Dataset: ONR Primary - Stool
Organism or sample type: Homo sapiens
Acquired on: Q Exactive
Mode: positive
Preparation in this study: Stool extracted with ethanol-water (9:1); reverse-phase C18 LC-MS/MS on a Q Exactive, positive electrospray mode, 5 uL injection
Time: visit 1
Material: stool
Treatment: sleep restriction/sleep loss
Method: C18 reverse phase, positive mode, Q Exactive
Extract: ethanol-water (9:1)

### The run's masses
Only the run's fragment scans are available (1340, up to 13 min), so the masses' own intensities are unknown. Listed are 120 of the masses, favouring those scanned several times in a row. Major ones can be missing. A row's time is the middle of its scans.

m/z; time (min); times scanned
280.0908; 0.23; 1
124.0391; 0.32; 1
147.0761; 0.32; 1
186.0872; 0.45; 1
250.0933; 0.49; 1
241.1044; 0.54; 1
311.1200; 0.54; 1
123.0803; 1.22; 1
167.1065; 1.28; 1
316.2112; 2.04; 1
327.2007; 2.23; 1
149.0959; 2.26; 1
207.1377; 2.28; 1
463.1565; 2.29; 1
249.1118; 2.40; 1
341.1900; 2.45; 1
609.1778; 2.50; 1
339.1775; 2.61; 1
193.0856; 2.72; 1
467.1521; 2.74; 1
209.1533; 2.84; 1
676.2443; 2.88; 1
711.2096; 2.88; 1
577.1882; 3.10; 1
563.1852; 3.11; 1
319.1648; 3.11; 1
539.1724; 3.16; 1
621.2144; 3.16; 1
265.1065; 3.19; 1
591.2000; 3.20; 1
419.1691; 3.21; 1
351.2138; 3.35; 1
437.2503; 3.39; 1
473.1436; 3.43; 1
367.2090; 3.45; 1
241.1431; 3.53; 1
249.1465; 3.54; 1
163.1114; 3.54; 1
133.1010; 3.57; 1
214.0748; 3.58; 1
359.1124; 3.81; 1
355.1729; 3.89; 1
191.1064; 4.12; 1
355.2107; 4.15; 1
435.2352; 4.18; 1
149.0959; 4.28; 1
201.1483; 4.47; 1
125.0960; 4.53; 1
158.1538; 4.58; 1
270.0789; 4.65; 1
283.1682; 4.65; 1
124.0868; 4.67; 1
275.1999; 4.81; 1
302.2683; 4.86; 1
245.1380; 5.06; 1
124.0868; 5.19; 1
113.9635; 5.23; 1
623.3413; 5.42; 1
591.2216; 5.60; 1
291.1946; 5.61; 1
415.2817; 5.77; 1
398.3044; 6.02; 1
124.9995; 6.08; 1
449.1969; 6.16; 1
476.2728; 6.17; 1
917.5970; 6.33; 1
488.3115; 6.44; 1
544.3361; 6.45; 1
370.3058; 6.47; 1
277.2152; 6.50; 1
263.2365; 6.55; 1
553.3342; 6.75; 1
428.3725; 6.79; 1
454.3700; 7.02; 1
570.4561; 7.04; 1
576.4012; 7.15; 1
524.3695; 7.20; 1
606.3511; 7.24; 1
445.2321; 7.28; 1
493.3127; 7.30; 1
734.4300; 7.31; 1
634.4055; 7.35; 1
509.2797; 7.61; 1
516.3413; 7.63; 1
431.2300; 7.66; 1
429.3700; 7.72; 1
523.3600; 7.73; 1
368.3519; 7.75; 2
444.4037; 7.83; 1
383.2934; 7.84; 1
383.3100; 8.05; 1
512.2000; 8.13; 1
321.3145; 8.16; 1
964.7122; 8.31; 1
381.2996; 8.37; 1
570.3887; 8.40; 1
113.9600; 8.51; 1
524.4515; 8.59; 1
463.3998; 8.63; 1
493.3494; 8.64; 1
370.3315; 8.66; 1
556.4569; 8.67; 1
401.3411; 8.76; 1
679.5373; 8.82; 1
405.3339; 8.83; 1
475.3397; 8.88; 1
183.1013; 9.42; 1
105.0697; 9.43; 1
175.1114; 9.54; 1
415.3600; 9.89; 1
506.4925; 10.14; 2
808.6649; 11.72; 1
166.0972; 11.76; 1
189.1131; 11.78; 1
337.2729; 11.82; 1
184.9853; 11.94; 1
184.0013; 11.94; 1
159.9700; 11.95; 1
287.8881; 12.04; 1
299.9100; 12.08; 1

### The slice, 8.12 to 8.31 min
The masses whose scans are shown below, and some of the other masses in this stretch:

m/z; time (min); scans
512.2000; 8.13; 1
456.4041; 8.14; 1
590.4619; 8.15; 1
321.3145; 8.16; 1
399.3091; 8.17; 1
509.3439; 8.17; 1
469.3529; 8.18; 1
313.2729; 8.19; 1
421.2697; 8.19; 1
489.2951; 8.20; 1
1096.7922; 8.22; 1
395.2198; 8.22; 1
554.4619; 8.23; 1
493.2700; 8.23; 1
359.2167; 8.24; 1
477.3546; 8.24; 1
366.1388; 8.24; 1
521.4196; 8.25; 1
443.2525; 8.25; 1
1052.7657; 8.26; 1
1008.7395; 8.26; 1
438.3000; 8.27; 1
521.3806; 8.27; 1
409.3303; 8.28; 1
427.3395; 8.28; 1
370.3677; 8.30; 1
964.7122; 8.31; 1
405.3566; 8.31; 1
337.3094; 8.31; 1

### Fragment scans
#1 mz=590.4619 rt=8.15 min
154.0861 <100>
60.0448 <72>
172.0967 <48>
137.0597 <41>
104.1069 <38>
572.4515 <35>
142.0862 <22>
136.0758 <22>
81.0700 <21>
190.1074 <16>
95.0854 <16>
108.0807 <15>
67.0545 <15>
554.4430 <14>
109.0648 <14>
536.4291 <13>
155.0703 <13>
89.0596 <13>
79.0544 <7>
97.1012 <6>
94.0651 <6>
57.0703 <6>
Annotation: C32H64NO8+; most likely C32H63NO8 as [M+H]+. No structure assigned.
Assigned peaks:
- 57.0703 = C4H9+
- 60.0448 = C2H6NO+
- 67.0545 = C5H7+
- 79.0544 = C6H7+
- 81.0700 = C6H9+
- 94.0651 = C6H8N+
- 95.0854 = C7H11+
- 97.1012 = C7H13+
- 104.1069 = C5H14NO+
- 108.0807 = C7H10N+
- 109.0648 = C7H9O+
- 136.0758 = C8H10NO+
- 137.0597 = C8H9O2+
- 142.0862 = C7H12NO2+
- 154.0861 = C8H12NO2+
- 155.0703 = C8H11O3+
- 172.0967 = C8H14NO3+
- 190.1074 = C8H16NO4+
- 536.4291 = C32H58NO5+ (loss of 3 H2O)
- 554.4430 = C32H60NO6+ (loss of 2 H2O)
- 572.4515 = C32H62NO7+ (loss of H2O)

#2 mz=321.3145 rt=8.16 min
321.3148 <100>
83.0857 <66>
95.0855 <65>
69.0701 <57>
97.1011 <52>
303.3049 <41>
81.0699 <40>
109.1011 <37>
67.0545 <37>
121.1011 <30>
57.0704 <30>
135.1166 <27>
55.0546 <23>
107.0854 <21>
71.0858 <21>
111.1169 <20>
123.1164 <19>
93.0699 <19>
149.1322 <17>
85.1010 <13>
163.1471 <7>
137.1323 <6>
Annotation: Ion formula C22H41O+; adduct and structure open. Class: Fatty Acyls.
Assigned peaks:
- 55.0546 = C4H7+
- 57.0704 = C4H9+
- 67.0545 = C5H7+
- 69.0701 = C5H9+
- 71.0858 = C5H11+
- 81.0699 = C6H9+
- 83.0857 = C6H11+
- 85.1010 = C6H13+
- 93.0699 = C7H9+
- 95.0855 = C7H11+
- 97.1011 = C7H13+
- 107.0854 = C8H11+
- 109.1011 = C8H13+
- 111.1169 = C8H15+
- 121.1011 = C9H13+
- 123.1164 = C9H15+ (loss of C13H26O)
- 135.1166 = C10H15+ (loss of C12H26O)
- 137.1323 = C10H17+ (loss of C12H24O)
- 149.1322 = C11H17+ (loss of C11H24O)
- 163.1471 = C12H19+ (loss of C10H22O)
- 303.3049 = C22H39+ (loss of H2O)
- 321.3148 = precursor

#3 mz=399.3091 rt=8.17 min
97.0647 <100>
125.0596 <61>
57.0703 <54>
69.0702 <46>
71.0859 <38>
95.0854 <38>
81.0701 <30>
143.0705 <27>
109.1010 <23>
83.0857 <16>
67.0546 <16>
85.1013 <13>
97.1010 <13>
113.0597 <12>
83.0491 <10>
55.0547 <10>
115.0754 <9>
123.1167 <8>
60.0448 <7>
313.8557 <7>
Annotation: Best ion formula, uncertain: C23H43O5+.
Assigned peaks:
- 55.0547 = C4H7+
- 57.0703 = C4H9+
- 67.0546 = C5H7+
- 69.0702 = C5H9+
- 71.0859 = C5H11+
- 81.0701 = C6H9+
- 83.0491 = C5H7O+
- 83.0857 = C6H11+
- 85.1013 = C6H13+
- 95.0854 = C7H11+
- 97.0647 = C6H9O+
- 97.1010 = C7H13+
- 109.1010 = C8H13+
- 113.0597 = C6H9O2+
- 115.0754 = C6H11O2+
- 123.1167 = C9H15+
- 125.0596 = C7H9O2+
- 143.0705 = C7H11O3+

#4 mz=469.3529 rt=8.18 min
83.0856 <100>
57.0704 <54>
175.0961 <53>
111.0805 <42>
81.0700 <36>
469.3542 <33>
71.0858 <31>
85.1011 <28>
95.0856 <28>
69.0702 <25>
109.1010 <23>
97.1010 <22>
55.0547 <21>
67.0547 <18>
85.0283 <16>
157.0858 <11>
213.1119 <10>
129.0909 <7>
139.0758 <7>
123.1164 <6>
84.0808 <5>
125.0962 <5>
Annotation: Best ion formula, uncertain: C27H49O6+.
Assigned peaks:
- 55.0547 = C4H7+
- 57.0704 = C4H9+
- 67.0547 = C5H7+
- 69.0702 = C5H9+
- 71.0858 = C5H11+
- 81.0700 = C6H9+
- 83.0856 = C6H11+
- 85.0283 = C4H5O2+
- 85.1011 = C6H13+
- 95.0856 = C7H11+
- 97.1010 = C7H13+
- 109.1010 = C8H13+
- 111.0805 = C7H11O+
- 123.1164 = C9H15+
- 125.0962 = C8H13O+
- 129.0909 = C7H13O2+
- 139.0758 = C8H11O2+
- 157.0858 = C8H13O3+
- 175.0961 = C8H15O4+
- 213.1119 = C11H17O4+
- 469.3542 = precursor

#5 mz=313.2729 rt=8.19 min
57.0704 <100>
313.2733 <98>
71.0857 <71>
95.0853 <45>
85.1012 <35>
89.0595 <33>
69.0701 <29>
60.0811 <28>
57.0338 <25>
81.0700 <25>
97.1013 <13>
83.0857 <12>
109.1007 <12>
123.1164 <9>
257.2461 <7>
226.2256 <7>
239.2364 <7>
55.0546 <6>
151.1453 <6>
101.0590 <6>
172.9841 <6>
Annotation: Ion formula C19H37O3+; adduct and structure open. Class: Glycerolipids.
Assigned peaks:
- 55.0546 = C4H7+
- 57.0338 = C3H5O+
- 57.0704 = C4H9+
- 69.0701 = C5H9+
- 71.0857 = C5H11+
- 81.0700 = C6H9+
- 83.0857 = C6H11+
- 85.1012 = C6H13+
- 95.0853 = C7H11+
- 97.1013 = C7H13+
- 101.0590 = C5H9O2+
- 109.1007 = C8H13+
- 123.1164 = C9H15+ (loss of C10H22O3)
- 239.2364 = C16H31O+ (loss of C3H6O2)
- 313.2733 = precursor

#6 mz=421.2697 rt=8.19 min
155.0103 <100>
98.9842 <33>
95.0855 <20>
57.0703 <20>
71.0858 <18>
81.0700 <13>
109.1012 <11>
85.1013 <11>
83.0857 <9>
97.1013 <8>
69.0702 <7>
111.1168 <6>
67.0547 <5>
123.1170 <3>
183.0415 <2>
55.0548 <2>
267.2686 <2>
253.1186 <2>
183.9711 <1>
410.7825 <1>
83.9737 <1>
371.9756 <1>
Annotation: Best ion formula, uncertain: C21H42O6P+. Class: Glycerophospholipids.
Assigned peaks:
- 57.0703 = C4H9+
- 67.0547 = C5H7+
- 69.0702 = C5H9+
- 71.0858 = C5H11+
- 81.0700 = C6H9+
- 83.0857 = C6H11+
- 85.1013 = C6H13+
- 95.0855 = C7H11+
- 97.1013 = C7H13+
- 98.9842 = H4O4P+
- 109.1012 = C8H13+
- 111.1168 = C8H15+
- 155.0103 = C3H8O5P+
Ranked candidates for C21H41O6P [M+H]+:
- CPA(18:0/0:0), CCCCCCCCCCCCCCCCCC(=O)OCC1COP(=O)(O)O1 0.24
- other 0.76

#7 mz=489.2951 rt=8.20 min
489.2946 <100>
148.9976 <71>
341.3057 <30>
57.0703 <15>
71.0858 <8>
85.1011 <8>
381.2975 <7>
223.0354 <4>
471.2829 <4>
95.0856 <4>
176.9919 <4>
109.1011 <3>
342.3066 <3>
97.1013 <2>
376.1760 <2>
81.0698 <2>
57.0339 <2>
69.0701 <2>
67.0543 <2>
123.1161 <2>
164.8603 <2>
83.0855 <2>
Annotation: C23H47NaO7P+; most likely C23H47O7P as [M+Na]+. No structure assigned. Class: Glycerophospholipids.
Assigned peaks:
- 57.0703 = C4H9+
- 71.0858 = C5H11+
- 85.1011 = C6H13+
- 95.0856 = C7H11+
- 109.1011 = C8H13+
- 148.9976 = C2H7NaO4P+
- 176.9919 = C3H7NaO5P+
- 341.3057 = C21H41O3+ (loss of C2H6NaO4P)
- 381.2975 = C21H42NaO4+ (loss of C2H5O3P)
- 471.2829 = C23H45NaO6P+ (loss of H2O)
- 489.2946 = precursor
Ranked candidates for C23H47O7P [M+Na]+:
- CCCCCCCCCCCCCCCCCC(=O)OCC(O)COP(=O)(OC)OC (in silico) 0.13
- CCCCCCCCCCCCCCCCCC(=O)OCC(O)COP(=O)(O)OCC (in silico) 0.07
- other 0.80

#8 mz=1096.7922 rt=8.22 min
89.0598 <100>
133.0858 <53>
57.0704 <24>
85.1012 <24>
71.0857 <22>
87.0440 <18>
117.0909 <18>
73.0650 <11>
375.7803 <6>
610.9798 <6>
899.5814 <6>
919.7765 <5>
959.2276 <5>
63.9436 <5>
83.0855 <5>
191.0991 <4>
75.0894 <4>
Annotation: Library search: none. No confident formula. By mass alone: 133.0858 C6H13O3+, 117.0909 C6H13O2+, 89.0598 C4H9O2+, 87.0440 C4H7O2+, 85.1012 C6H13+, 73.0650 C4H9O+, 71.0857 C5H11+, 57.0704 C4H9+.

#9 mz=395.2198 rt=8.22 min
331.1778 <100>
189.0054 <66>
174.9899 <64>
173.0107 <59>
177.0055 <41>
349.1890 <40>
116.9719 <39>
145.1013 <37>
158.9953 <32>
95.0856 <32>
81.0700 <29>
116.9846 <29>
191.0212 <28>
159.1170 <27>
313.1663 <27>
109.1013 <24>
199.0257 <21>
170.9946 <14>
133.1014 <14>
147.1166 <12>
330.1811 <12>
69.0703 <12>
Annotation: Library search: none. No confident formula. By mass alone: 159.1170 C12H15+, 147.1166 C11H15+, 145.1013 C11H13+, 133.1014 C10H13+, 109.1013 C8H13+, 95.0856 C7H11+, 81.0700 C6H9+, 69.0703 C5H9+.

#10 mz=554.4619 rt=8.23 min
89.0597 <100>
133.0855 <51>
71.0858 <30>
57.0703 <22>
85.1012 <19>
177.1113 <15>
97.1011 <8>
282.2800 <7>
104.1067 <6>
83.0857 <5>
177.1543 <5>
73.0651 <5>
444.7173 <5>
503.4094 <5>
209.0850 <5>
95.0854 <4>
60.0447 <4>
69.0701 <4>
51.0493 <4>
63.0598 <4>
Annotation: Tentatively CCCCCCCCCCCCCCCOCCOCCOCCOCCOCCOCCOCCO or a related isomer (C29H60O8, [M+NH4]+). Class: Organooxygen compounds.
Assigned peaks:
- 57.0703 = C4H9+
- 69.0701 = C5H9+
- 71.0858 = C5H11+
- 73.0651 = C4H9O+
- 83.0857 = C6H11+
- 85.1012 = C6H13+
- 95.0854 = C7H11+
- 97.1011 = C7H13+
- 282.2800 = C18H36NO+

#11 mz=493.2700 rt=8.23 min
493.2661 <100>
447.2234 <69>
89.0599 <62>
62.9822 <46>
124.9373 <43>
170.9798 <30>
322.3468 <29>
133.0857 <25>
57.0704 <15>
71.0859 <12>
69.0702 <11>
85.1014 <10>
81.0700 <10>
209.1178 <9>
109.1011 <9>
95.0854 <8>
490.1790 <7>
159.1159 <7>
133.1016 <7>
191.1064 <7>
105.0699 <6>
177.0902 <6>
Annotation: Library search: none. No confident formula. By mass alone: 133.1016 C10H13+, 133.0857 C6H13O3+, 109.1011 C8H13+, 105.0699 C8H9+, 95.0854 C7H11+, 89.0599 C4H9O2+, 85.1014 C6H13+, 81.0700 C6H9+, 71.0859 C5H11+, 69.0702 C5H9+, 57.0704 C4H9+.

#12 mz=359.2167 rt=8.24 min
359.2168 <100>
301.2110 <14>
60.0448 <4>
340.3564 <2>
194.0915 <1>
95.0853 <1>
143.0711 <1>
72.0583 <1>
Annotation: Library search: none. Tentative formulas, best first: C17H31N2O6+, score 0.31. By mass alone: 95.0853 C7H11+, 60.0448 C2H6NO+.

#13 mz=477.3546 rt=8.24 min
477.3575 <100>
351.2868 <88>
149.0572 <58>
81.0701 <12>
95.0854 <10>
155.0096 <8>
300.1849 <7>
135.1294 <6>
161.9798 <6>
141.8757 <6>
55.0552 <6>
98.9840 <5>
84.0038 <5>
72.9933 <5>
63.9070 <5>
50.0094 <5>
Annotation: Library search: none. Tentative formulas, best first: C27H50NaO5+, score 0.09. By mass alone: 95.0854 C7H11+, 81.0701 C6H9+.

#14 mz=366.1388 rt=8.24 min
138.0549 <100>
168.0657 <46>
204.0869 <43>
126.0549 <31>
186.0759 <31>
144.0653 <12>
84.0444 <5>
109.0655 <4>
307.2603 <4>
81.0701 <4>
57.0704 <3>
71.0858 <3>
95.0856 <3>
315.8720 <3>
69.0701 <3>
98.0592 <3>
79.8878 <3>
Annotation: Tentatively Gal.beta.1-4GlcNAc, CC(=O)NC1C(O)OC(CO)C(OC2OC(CO)C(O)C(O)C2O)C1O or a related isomer (C14H25NO11, [M+H-H2O]+). Class: Organooxygen compounds.
Assigned peaks:
- 84.0444 = C4H6NO+
- 126.0549 = C6H8NO2+
- 138.0549 = C7H8NO2+
- 144.0653 = C6H10NO3+
- 168.0657 = C8H10NO3+ (loss of C6H14O7)
- 186.0759 = C8H12NO4+ (loss of C6H12O6)
- 204.0869 = C8H14NO5+ (loss of C6H10O5)

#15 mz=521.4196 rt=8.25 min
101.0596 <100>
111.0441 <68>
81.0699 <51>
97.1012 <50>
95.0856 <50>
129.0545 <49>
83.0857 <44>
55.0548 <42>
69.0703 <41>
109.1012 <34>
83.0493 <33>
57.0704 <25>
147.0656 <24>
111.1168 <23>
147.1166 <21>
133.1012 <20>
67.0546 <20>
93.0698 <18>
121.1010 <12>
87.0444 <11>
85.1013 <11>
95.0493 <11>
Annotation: Ion C32H57O5+; neutral C32H56O5, RDBE 5; structure open.
Assigned peaks:
- 55.0548 = C4H7+
- 57.0704 = C4H9+
- 67.0546 = C5H7+
- 69.0703 = C5H9+
- 81.0699 = C6H9+
- 83.0493 = C5H7O+
- 83.0857 = C6H11+
- 85.1013 = C6H13+
- 87.0444 = C4H7O2+
- 93.0698 = C7H9+
- 95.0493 = C6H7O+
- 95.0856 = C7H11+
- 97.1012 = C7H13+
- 101.0596 = C5H9O2+
- 109.1012 = C8H13+
- 111.0441 = C6H7O2+
- 111.1168 = C8H15+
- 121.1010 = C9H13+
- 129.0545 = C6H9O3+
- 133.1012 = C10H13+
- 147.0656 = C6H11O4+
- 147.1166 = C11H15+

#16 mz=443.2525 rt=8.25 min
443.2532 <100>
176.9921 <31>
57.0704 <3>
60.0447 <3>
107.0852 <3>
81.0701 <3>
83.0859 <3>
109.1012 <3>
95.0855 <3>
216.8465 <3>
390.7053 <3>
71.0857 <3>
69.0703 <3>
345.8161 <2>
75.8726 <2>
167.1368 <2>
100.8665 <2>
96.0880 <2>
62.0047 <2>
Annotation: Best ion formula, uncertain: C21H41NaO6P+.
Assigned peaks:
- 57.0704 = C4H9+
- 69.0703 = C5H9+
- 71.0857 = C5H11+
- 81.0701 = C6H9+
- 83.0859 = C6H11+
- 95.0855 = C7H11+
- 107.0852 = C8H11+
- 109.1012 = C8H13+
- 176.9921 = C3H7NaO5P+
- 443.2532 = precursor
Ranked candidates for C21H41O6P [M+Na]+:
- CCCCCCCC=CCCCCCCCCC1OCC(COP(=O)(O)O)O1 0.24
- CPA(18:0/0:0), CCCCCCCCCCCCCCCCCC(=O)OCC1COP(=O)(O)O1 0.21
- CCCCCCCCC=CCCCCCCCC1OCC(COP(=O)(O)O)O1 0.18
- other 0.37

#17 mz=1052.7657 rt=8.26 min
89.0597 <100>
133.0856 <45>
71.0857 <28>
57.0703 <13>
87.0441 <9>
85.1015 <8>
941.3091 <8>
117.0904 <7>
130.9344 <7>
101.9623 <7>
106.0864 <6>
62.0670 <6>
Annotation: Tentatively CCCCCCCCCCCCCCCCOCCOCCOCCOCCOCCOCCOCCOCCOCCOCCOCCOCCOCCOCCOCCOCCOCCOCCO or a related isomer (C52H106O19, [M+NH4]+). Class: Organooxygen compounds.
Assigned peaks:
- 57.0703 = C4H9+
- 71.0857 = C5H11+
- 85.1015 = C6H13+
- 87.0441 = C4H7O2+
- 89.0597 = C4H9O2+
- 117.0904 = C6H13O2+
- 133.0856 = C6H13O3+

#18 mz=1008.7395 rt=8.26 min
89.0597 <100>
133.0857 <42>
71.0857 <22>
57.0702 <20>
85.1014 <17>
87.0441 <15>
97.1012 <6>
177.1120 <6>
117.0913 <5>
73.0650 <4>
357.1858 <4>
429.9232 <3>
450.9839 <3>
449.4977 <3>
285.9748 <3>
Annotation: Tentatively CCCCCCCCCCCCCCCCOCCOCCOCCOCCOCCOCCOCCOCCOCCOCCOCCOCCOCCOCCOCCOCCOCCO or a related isomer (C50H102O18, [M+NH4]+).
Assigned peaks:
- 57.0702 = C4H9+
- 71.0857 = C5H11+
- 73.0650 = C4H9O+
- 85.1014 = C6H13+
- 87.0441 = C4H7O2+
- 89.0597 = C4H9O2+
- 97.1012 = C7H13+
- 117.0913 = C6H13O2+
- 133.0857 = C6H13O3+
- 177.1120 = C8H17O4+

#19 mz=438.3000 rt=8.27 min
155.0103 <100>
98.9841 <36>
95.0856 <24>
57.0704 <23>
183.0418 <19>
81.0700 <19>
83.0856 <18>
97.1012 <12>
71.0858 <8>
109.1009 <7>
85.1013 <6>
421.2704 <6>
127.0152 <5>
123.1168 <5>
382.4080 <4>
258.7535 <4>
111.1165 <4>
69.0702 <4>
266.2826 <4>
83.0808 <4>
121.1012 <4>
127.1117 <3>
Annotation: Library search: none. No confident formula. By mass alone: 123.1168 C9H15+, 109.1009 C8H13+, 97.1012 C7H13+, 95.0856 C7H11+, 85.1013 C6H13+, 83.0856 C6H11+, 81.0700 C6H9+, 71.0858 C5H11+, 57.0704 C4H9+.

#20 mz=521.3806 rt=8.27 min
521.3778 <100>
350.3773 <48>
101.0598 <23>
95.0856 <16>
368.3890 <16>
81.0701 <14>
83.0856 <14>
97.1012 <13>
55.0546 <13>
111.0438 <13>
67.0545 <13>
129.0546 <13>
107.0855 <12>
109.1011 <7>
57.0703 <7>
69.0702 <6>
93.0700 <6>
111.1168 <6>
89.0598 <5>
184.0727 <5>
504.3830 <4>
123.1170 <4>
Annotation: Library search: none. No confident formula. By mass alone: 129.0546 C6H9O3+, 123.1170 C9H15+, 111.1168 C8H15+, 111.0438 C6H7O2+, 109.1011 C8H13+, 107.0855 C8H11+, 101.0598 C5H9O2+, 97.1012 C7H13+, 95.0856 C7H11+, 93.0700 C7H9+, 89.0598 C4H9O2+, 83.0856 C6H11+, 81.0701 C6H9+, 69.0702 C5H9+, 67.0545 C5H7+, 57.0703 C4H9+, 55.0546 C4H7+.

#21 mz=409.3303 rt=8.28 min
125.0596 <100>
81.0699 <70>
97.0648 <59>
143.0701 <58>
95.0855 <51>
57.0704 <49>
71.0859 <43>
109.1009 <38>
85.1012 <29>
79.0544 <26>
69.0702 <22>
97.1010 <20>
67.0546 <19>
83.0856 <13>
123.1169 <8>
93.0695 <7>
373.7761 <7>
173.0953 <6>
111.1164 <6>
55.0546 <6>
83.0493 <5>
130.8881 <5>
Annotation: Best ion formula, uncertain: C25H45O4+.
Assigned peaks:
- 55.0546 = C4H7+
- 57.0704 = C4H9+
- 67.0546 = C5H7+
- 69.0702 = C5H9+
- 71.0859 = C5H11+
- 79.0544 = C6H7+
- 81.0699 = C6H9+
- 83.0493 = C5H7O+
- 83.0856 = C6H11+
- 85.1012 = C6H13+
- 93.0695 = C7H9+
- 95.0855 = C7H11+
- 97.0648 = C6H9O+
- 97.1010 = C7H13+
- 109.1009 = C8H13+
- 111.1164 = C8H15+
- 123.1169 = C9H15+
- 125.0596 = C7H9O2+
- 143.0701 = C7H11O3+
- 173.0953 = C12H13O+

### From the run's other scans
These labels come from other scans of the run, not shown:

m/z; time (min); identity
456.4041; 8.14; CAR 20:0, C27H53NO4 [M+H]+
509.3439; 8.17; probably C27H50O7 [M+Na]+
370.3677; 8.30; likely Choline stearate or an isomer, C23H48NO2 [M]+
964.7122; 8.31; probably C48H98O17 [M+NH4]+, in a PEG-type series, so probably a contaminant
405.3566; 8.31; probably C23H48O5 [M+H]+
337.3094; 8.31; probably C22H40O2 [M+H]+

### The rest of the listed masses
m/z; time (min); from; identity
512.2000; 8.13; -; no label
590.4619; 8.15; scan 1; probably C32H63NO8 [M+H]+
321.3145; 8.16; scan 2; C22H41O+
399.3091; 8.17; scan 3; tentatively C23H43O5+
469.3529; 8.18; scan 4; tentatively C27H49O6+
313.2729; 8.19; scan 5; C19H37O3+
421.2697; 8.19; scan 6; tentatively C21H42O6P+
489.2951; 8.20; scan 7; probably C23H47O7P [M+Na]+
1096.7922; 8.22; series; likely an ethoxylated polymer, one of a series 44.026 Da apart in neutral mass
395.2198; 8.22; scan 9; no label
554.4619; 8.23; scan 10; tentatively CCCCCCCCCCCCCCCOCCOCCOCCOCCOCCOCCOCCO or an isomer, C29H60O8 [M+NH4]+, usually a lab contaminant
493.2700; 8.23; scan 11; no label
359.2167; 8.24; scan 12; no label
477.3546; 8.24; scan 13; no label
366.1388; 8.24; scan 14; tentatively Gal.beta.1-4GlcNAc or an isomer, C14H25NO11 [M+H-H2O]+
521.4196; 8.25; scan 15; C32H57O5+
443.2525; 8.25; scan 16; tentatively C21H41NaO6P+
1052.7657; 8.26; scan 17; tentatively CCCCCCCCCCCCCCCCOCCOCCOCCOCCOCCOCCOCCOCCOCCOCCOCCOCCOCCOCCOCCOCCOCCOCCO or an isomer, C52H106O19 [M+NH4]+, usually a lab contaminant
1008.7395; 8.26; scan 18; tentatively CCCCCCCCCCCCCCCCOCCOCCOCCOCCOCCOCCOCCOCCOCCOCCOCCOCCOCCOCCOCCOCCOCCO or an isomer, C50H102O18 [M+NH4]+, usually a lab contaminant
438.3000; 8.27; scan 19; no label
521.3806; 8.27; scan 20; no label
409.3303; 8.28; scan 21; tentatively C25H45O4+
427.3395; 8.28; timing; probably [M+Na]+ of the molecule that gives 405.3566 (C23H48O5)

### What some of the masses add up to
- At 8.31 min, 2 masses probably come from one molecule, C23H48O5: 405.3566 [M+H]+ and 427.3395 [M+Na]+.